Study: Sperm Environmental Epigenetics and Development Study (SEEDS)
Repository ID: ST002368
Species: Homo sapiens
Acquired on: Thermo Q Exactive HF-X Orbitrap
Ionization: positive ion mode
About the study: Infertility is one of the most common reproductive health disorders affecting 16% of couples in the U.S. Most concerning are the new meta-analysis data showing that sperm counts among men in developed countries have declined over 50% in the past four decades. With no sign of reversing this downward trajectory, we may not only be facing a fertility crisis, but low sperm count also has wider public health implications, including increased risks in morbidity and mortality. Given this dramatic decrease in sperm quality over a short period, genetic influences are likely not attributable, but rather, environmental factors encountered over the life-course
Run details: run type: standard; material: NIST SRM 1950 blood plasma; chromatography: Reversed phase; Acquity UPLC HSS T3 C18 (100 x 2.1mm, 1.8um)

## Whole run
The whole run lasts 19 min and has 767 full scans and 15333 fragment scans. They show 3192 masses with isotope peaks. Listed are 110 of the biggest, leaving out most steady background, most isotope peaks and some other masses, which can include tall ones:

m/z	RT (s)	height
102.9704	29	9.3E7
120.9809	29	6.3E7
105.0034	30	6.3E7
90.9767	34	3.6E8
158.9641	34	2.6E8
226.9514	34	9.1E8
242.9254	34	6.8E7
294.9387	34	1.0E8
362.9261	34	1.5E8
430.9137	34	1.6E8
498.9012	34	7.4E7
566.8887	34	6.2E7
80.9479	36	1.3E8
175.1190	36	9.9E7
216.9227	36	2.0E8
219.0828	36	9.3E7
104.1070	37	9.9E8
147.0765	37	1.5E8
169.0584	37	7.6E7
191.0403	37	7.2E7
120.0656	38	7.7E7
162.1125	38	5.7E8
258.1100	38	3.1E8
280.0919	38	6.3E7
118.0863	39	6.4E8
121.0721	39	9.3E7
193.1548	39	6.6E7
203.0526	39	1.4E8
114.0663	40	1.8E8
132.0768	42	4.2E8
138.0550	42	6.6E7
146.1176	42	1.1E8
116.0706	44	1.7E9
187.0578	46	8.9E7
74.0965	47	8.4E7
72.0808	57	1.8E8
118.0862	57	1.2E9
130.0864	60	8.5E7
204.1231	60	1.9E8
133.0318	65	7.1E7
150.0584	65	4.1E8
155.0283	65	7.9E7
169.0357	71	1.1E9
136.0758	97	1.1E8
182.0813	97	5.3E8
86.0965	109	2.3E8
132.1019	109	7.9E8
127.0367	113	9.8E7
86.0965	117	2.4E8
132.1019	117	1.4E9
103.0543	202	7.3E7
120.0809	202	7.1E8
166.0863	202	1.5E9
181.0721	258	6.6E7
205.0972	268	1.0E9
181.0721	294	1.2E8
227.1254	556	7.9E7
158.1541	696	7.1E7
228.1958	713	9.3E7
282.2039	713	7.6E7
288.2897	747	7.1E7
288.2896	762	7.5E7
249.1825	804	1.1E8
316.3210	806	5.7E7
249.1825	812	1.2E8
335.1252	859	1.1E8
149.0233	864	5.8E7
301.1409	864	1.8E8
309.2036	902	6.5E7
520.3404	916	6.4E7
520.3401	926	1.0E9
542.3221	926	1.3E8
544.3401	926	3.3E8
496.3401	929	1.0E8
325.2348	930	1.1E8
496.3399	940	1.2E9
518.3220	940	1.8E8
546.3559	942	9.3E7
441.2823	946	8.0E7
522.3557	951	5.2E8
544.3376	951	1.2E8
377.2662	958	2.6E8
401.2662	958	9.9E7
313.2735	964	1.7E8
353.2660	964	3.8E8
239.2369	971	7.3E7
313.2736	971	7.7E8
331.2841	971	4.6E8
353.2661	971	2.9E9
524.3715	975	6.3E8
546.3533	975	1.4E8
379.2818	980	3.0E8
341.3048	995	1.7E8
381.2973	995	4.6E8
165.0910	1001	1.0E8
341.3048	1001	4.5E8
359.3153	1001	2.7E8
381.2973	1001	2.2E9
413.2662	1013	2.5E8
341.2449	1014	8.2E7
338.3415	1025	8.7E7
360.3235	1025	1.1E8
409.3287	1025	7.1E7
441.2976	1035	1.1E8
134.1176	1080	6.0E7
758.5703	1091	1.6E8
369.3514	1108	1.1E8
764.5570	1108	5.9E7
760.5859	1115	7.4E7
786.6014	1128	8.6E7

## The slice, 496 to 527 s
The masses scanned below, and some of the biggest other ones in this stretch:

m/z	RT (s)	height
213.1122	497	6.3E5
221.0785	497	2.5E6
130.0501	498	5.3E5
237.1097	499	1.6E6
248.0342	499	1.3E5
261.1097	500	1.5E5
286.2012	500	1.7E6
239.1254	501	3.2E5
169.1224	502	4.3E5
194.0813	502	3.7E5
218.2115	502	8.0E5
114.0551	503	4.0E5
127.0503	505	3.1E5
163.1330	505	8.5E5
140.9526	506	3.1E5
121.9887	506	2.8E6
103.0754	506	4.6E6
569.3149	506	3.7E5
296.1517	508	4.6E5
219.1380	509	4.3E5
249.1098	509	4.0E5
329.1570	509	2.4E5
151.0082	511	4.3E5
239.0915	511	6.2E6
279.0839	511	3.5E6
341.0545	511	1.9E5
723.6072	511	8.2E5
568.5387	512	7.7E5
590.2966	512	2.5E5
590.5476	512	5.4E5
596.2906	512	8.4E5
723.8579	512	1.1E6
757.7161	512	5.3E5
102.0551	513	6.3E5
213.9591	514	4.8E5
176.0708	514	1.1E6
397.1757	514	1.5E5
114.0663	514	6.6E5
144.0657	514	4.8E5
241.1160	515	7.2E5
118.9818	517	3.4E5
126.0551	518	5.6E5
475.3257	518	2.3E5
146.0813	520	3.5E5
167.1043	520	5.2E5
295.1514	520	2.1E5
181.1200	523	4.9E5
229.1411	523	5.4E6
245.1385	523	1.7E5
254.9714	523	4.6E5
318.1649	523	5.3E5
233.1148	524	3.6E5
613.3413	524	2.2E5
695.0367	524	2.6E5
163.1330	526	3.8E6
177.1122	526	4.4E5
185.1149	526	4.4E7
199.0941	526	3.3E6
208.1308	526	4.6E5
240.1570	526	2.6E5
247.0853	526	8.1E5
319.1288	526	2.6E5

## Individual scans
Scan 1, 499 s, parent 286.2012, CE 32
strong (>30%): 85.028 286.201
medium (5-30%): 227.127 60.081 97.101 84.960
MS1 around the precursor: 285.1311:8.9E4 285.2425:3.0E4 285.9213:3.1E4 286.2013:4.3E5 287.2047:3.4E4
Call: Fragments are those of a acylcarnitine. Mass fits CAR 8:1, C15H27NO4, as [M+H]+. The chain is known only by its carbons and double bonds.
Peaks:
60.081: C3H10N+
85.028: C4H5O2+
97.101: C7H13+
227.127: C12H19O4+
286.201: precursor

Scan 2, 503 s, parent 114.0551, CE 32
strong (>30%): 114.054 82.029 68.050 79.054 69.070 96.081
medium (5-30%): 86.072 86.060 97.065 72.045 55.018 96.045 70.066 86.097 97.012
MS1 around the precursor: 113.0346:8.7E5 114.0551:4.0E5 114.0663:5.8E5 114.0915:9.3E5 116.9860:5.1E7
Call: Ion C5H8NO2+, likely [M+H]+ of C5H7NO2; structure open.
Peaks:
55.018: C3H3O+
68.050: C4H6N+
70.066: C4H8N+
72.045: C3H6NO+
82.029: C4H4NO+
86.060: C4H8NO+
96.045: C5H6NO+
Structure candidates for C5H7NO2 [M+H]+, most likely first:
N-Methylsuccinimide, CN1C(=O)CCC1=O (0.12)
something else (0.88)

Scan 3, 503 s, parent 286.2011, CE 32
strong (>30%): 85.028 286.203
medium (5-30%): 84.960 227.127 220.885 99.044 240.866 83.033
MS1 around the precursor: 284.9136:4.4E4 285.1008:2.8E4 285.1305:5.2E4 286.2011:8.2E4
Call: The ion is C15H28NO4+. Likely class: Fatty Acyls.
Peaks:
85.028: C4H5O2+
99.044: C5H7O2+
286.203: precursor

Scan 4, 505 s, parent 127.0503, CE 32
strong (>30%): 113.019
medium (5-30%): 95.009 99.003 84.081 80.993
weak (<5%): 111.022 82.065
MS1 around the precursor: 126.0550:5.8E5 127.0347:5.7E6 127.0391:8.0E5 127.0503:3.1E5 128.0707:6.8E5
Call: Tentative composition C5H7N2O2+. The call may need more than this one scan. Some main peaks are unassigned, so the spectrum may be mixed. The spectrum may be mixed.

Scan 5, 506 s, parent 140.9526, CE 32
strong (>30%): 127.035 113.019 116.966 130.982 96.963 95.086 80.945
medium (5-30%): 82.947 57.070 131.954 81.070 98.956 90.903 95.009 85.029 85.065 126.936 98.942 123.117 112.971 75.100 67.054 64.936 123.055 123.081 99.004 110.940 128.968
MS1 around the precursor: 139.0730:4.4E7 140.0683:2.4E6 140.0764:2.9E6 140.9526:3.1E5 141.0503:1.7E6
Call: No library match. No confident formula. Mass differences fit CO2 to 96.963. The spectrum may be mixed.

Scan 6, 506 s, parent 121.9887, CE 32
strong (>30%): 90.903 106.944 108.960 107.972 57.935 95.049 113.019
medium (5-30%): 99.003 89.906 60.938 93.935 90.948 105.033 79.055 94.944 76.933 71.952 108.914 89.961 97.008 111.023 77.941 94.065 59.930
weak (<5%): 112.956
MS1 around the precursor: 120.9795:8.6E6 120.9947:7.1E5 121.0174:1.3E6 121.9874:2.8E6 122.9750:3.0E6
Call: Reads as inorganic or metal-containing ion.

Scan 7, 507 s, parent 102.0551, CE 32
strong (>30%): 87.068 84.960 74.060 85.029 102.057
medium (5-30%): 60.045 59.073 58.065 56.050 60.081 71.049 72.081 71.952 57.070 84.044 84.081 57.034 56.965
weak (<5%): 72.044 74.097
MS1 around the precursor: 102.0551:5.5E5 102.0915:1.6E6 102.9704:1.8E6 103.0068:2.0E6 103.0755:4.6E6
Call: Ion C4H8NO2+, likely [M+H]+ of C4H7NO2; structure open. The spectrum may be mixed.

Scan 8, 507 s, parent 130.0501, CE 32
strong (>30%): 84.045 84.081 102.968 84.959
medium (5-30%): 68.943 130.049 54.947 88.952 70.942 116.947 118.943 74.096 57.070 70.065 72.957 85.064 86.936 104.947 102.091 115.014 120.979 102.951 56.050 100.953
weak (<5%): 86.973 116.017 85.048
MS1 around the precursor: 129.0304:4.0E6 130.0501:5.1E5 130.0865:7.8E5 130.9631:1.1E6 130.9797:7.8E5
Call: Tentatively glutamic acid, NC(CCC(=O)O)C(=O)O (C5H9NO4, [M+H-H2O]+). The spectrum may be mixed.

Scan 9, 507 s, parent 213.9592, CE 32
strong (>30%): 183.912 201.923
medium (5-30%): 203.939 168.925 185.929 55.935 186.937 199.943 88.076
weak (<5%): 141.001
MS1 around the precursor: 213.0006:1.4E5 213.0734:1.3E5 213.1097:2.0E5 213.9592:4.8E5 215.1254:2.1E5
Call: Reads as inorganic or metal-containing ion.

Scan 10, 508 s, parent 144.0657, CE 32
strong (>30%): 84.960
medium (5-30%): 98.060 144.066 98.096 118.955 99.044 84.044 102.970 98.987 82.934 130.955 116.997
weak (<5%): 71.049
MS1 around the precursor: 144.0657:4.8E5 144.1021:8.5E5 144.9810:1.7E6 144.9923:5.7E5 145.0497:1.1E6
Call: Tentative composition C6H10NO3+. The call may need more than this one scan. Some main peaks are unassigned, so the spectrum may be mixed. The spectrum may be mixed.

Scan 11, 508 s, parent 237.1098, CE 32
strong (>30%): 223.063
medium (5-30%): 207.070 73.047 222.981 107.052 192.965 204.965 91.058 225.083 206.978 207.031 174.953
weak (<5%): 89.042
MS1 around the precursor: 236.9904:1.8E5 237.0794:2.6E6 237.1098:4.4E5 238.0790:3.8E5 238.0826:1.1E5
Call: Reads as siloxane background ion. The spectrum may be mixed.

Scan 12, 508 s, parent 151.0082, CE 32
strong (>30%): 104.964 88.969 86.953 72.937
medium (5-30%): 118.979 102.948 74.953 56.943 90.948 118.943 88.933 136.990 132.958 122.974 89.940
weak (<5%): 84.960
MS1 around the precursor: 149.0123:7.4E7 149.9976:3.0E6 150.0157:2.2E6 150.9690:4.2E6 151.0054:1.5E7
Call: Reads as inorganic or metal-containing ion.

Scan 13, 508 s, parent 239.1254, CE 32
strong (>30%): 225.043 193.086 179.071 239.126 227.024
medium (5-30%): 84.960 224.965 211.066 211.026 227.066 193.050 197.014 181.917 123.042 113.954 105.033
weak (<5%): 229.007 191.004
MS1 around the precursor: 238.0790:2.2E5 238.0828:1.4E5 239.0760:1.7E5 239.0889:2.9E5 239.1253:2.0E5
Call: Reads as siloxane background ion. This scan alone may not settle the call. The spectrum may be mixed.

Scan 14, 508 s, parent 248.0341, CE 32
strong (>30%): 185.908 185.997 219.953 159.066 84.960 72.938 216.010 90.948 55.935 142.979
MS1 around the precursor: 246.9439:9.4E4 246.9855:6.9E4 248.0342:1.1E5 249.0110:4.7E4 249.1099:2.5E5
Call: Reads as inorganic or metal-containing ion.

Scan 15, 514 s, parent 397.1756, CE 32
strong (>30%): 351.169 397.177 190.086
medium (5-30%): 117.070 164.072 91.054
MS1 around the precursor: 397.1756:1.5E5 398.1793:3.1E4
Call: Benazeprilat, O=C(O)CN1C(=O)C(NC(CCc2ccccc2)C(=O)O)CCc2ccccc21 or a close isomer (C22H24N2O5, [M+H]+).

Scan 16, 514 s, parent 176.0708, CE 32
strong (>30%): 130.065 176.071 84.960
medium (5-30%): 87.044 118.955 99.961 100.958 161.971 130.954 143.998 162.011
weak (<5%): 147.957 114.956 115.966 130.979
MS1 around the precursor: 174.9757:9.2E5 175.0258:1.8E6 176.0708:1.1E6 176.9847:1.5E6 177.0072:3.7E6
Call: The ion is C10H10NO2+.
Peaks:
87.044: C4H7O2+
130.065: C9H8N+
176.071: precursor
Structure candidates for C10H9NO2 [M+H]+, most likely first:
Indole-3-acetic acid, O=C(O)Cc1c[nH]c2ccccc12 (0.10)
something else (0.90)

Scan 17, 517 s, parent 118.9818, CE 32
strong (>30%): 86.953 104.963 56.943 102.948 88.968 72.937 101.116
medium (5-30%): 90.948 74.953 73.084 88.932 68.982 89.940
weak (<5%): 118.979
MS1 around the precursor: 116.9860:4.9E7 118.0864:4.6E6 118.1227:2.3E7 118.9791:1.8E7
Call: Reads as inorganic or metal-containing ion.

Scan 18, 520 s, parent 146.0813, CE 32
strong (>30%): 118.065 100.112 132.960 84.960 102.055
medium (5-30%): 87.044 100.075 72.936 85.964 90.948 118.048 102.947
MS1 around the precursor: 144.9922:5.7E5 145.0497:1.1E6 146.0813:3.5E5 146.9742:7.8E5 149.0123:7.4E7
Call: Tentative composition C6H12NO3+. Some main peaks are unassigned, so the spectrum may be mixed. The spectrum may be mixed.

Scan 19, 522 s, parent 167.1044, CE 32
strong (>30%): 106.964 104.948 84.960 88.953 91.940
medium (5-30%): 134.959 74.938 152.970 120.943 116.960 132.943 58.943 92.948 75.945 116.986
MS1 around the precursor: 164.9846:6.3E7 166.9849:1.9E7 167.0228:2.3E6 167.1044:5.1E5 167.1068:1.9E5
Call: Reads as inorganic or metal-containing ion. The spectrum may be mixed.

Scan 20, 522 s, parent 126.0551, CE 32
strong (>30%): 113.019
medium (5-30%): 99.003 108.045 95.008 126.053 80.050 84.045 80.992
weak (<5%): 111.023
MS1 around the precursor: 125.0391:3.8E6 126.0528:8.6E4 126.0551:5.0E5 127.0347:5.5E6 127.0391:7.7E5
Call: Tentative composition C6H8NO2+. Some main peaks are unassigned, so the spectrum may be mixed. The spectrum may be mixed.

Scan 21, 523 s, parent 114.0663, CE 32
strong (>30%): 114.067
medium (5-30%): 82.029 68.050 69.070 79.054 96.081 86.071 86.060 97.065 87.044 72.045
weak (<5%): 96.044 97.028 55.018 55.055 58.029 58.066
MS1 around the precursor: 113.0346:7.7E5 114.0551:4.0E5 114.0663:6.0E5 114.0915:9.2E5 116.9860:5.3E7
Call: The ion is C4H8N3O+. The spectrum may be mixed.

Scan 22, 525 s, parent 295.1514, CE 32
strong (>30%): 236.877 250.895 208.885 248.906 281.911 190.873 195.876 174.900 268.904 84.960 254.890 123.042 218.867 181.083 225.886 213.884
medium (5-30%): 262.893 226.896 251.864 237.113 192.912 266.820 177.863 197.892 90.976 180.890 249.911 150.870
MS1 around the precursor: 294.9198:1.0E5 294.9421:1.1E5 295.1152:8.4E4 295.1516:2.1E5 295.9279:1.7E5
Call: Reads as inorganic or metal-containing ion. The spectrum may be mixed.

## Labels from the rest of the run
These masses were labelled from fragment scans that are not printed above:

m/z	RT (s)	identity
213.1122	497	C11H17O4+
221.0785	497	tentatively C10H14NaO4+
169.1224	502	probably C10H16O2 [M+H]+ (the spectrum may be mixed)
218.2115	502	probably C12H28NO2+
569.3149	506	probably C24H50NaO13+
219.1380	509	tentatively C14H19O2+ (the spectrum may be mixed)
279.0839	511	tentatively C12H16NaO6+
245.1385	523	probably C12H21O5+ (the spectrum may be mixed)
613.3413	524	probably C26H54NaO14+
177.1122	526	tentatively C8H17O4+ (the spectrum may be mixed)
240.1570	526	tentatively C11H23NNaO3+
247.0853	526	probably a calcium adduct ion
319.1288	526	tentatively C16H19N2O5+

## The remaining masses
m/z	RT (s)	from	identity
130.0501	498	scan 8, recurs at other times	tentatively glutamic acid, C5H9NO4 [M+H-H2O]+ (the spectrum may be mixed) (perhaps background, or a peak's tail)
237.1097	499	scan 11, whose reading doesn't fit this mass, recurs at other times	unknown (perhaps background, or a peak's tail)
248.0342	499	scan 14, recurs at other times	probably an inorganic or metal-containing ion (perhaps background, or a peak's tail)
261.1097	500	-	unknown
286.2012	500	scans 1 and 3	CAR 8:1, C15H27NO4 [M+H]+
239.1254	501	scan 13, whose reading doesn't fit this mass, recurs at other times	unknown (perhaps background, or a peak's tail)
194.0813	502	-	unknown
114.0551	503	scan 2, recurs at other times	probably C5H7NO2 [M+H]+ (perhaps background, or a peak's tail)
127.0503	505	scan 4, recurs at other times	tentatively C5H7N2O2+ (the spectrum may be mixed) (perhaps background, or a peak's tail)
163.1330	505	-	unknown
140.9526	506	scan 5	unknown
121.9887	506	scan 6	probably an inorganic or metal-containing ion
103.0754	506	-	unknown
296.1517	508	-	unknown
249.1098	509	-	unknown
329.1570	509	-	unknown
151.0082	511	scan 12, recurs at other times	probably an inorganic or metal-containing ion (perhaps background, or a peak's tail)
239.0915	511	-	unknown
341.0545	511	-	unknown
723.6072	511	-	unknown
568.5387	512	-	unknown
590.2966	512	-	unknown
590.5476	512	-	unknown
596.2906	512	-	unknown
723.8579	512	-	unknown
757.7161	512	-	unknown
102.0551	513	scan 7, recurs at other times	probably C4H7NO2 [M+H]+ (the spectrum may be mixed) (perhaps background, or a peak's tail)
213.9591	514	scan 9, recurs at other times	probably an inorganic or metal-containing ion (perhaps background, or a peak's tail)
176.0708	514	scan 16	C10H10NO2+
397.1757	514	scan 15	likely Benazeprilat or an isomer, C22H24N2O5 [M+H]+
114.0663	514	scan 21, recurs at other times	probably C4H8N3O+ (the spectrum may be mixed) (perhaps background, or a peak's tail)
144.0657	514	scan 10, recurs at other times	tentatively C6H10NO3+ (the spectrum may be mixed) (perhaps background, or a peak's tail)
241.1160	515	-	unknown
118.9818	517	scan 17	probably an inorganic or metal-containing ion
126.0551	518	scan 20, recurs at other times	tentatively C6H8NO2+ (the spectrum may be mixed) (perhaps background, or a peak's tail)
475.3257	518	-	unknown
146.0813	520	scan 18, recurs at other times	tentatively C6H12NO3+ (the spectrum may be mixed) (perhaps background, or a peak's tail)
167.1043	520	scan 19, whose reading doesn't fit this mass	unknown
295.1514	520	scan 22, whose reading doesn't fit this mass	unknown
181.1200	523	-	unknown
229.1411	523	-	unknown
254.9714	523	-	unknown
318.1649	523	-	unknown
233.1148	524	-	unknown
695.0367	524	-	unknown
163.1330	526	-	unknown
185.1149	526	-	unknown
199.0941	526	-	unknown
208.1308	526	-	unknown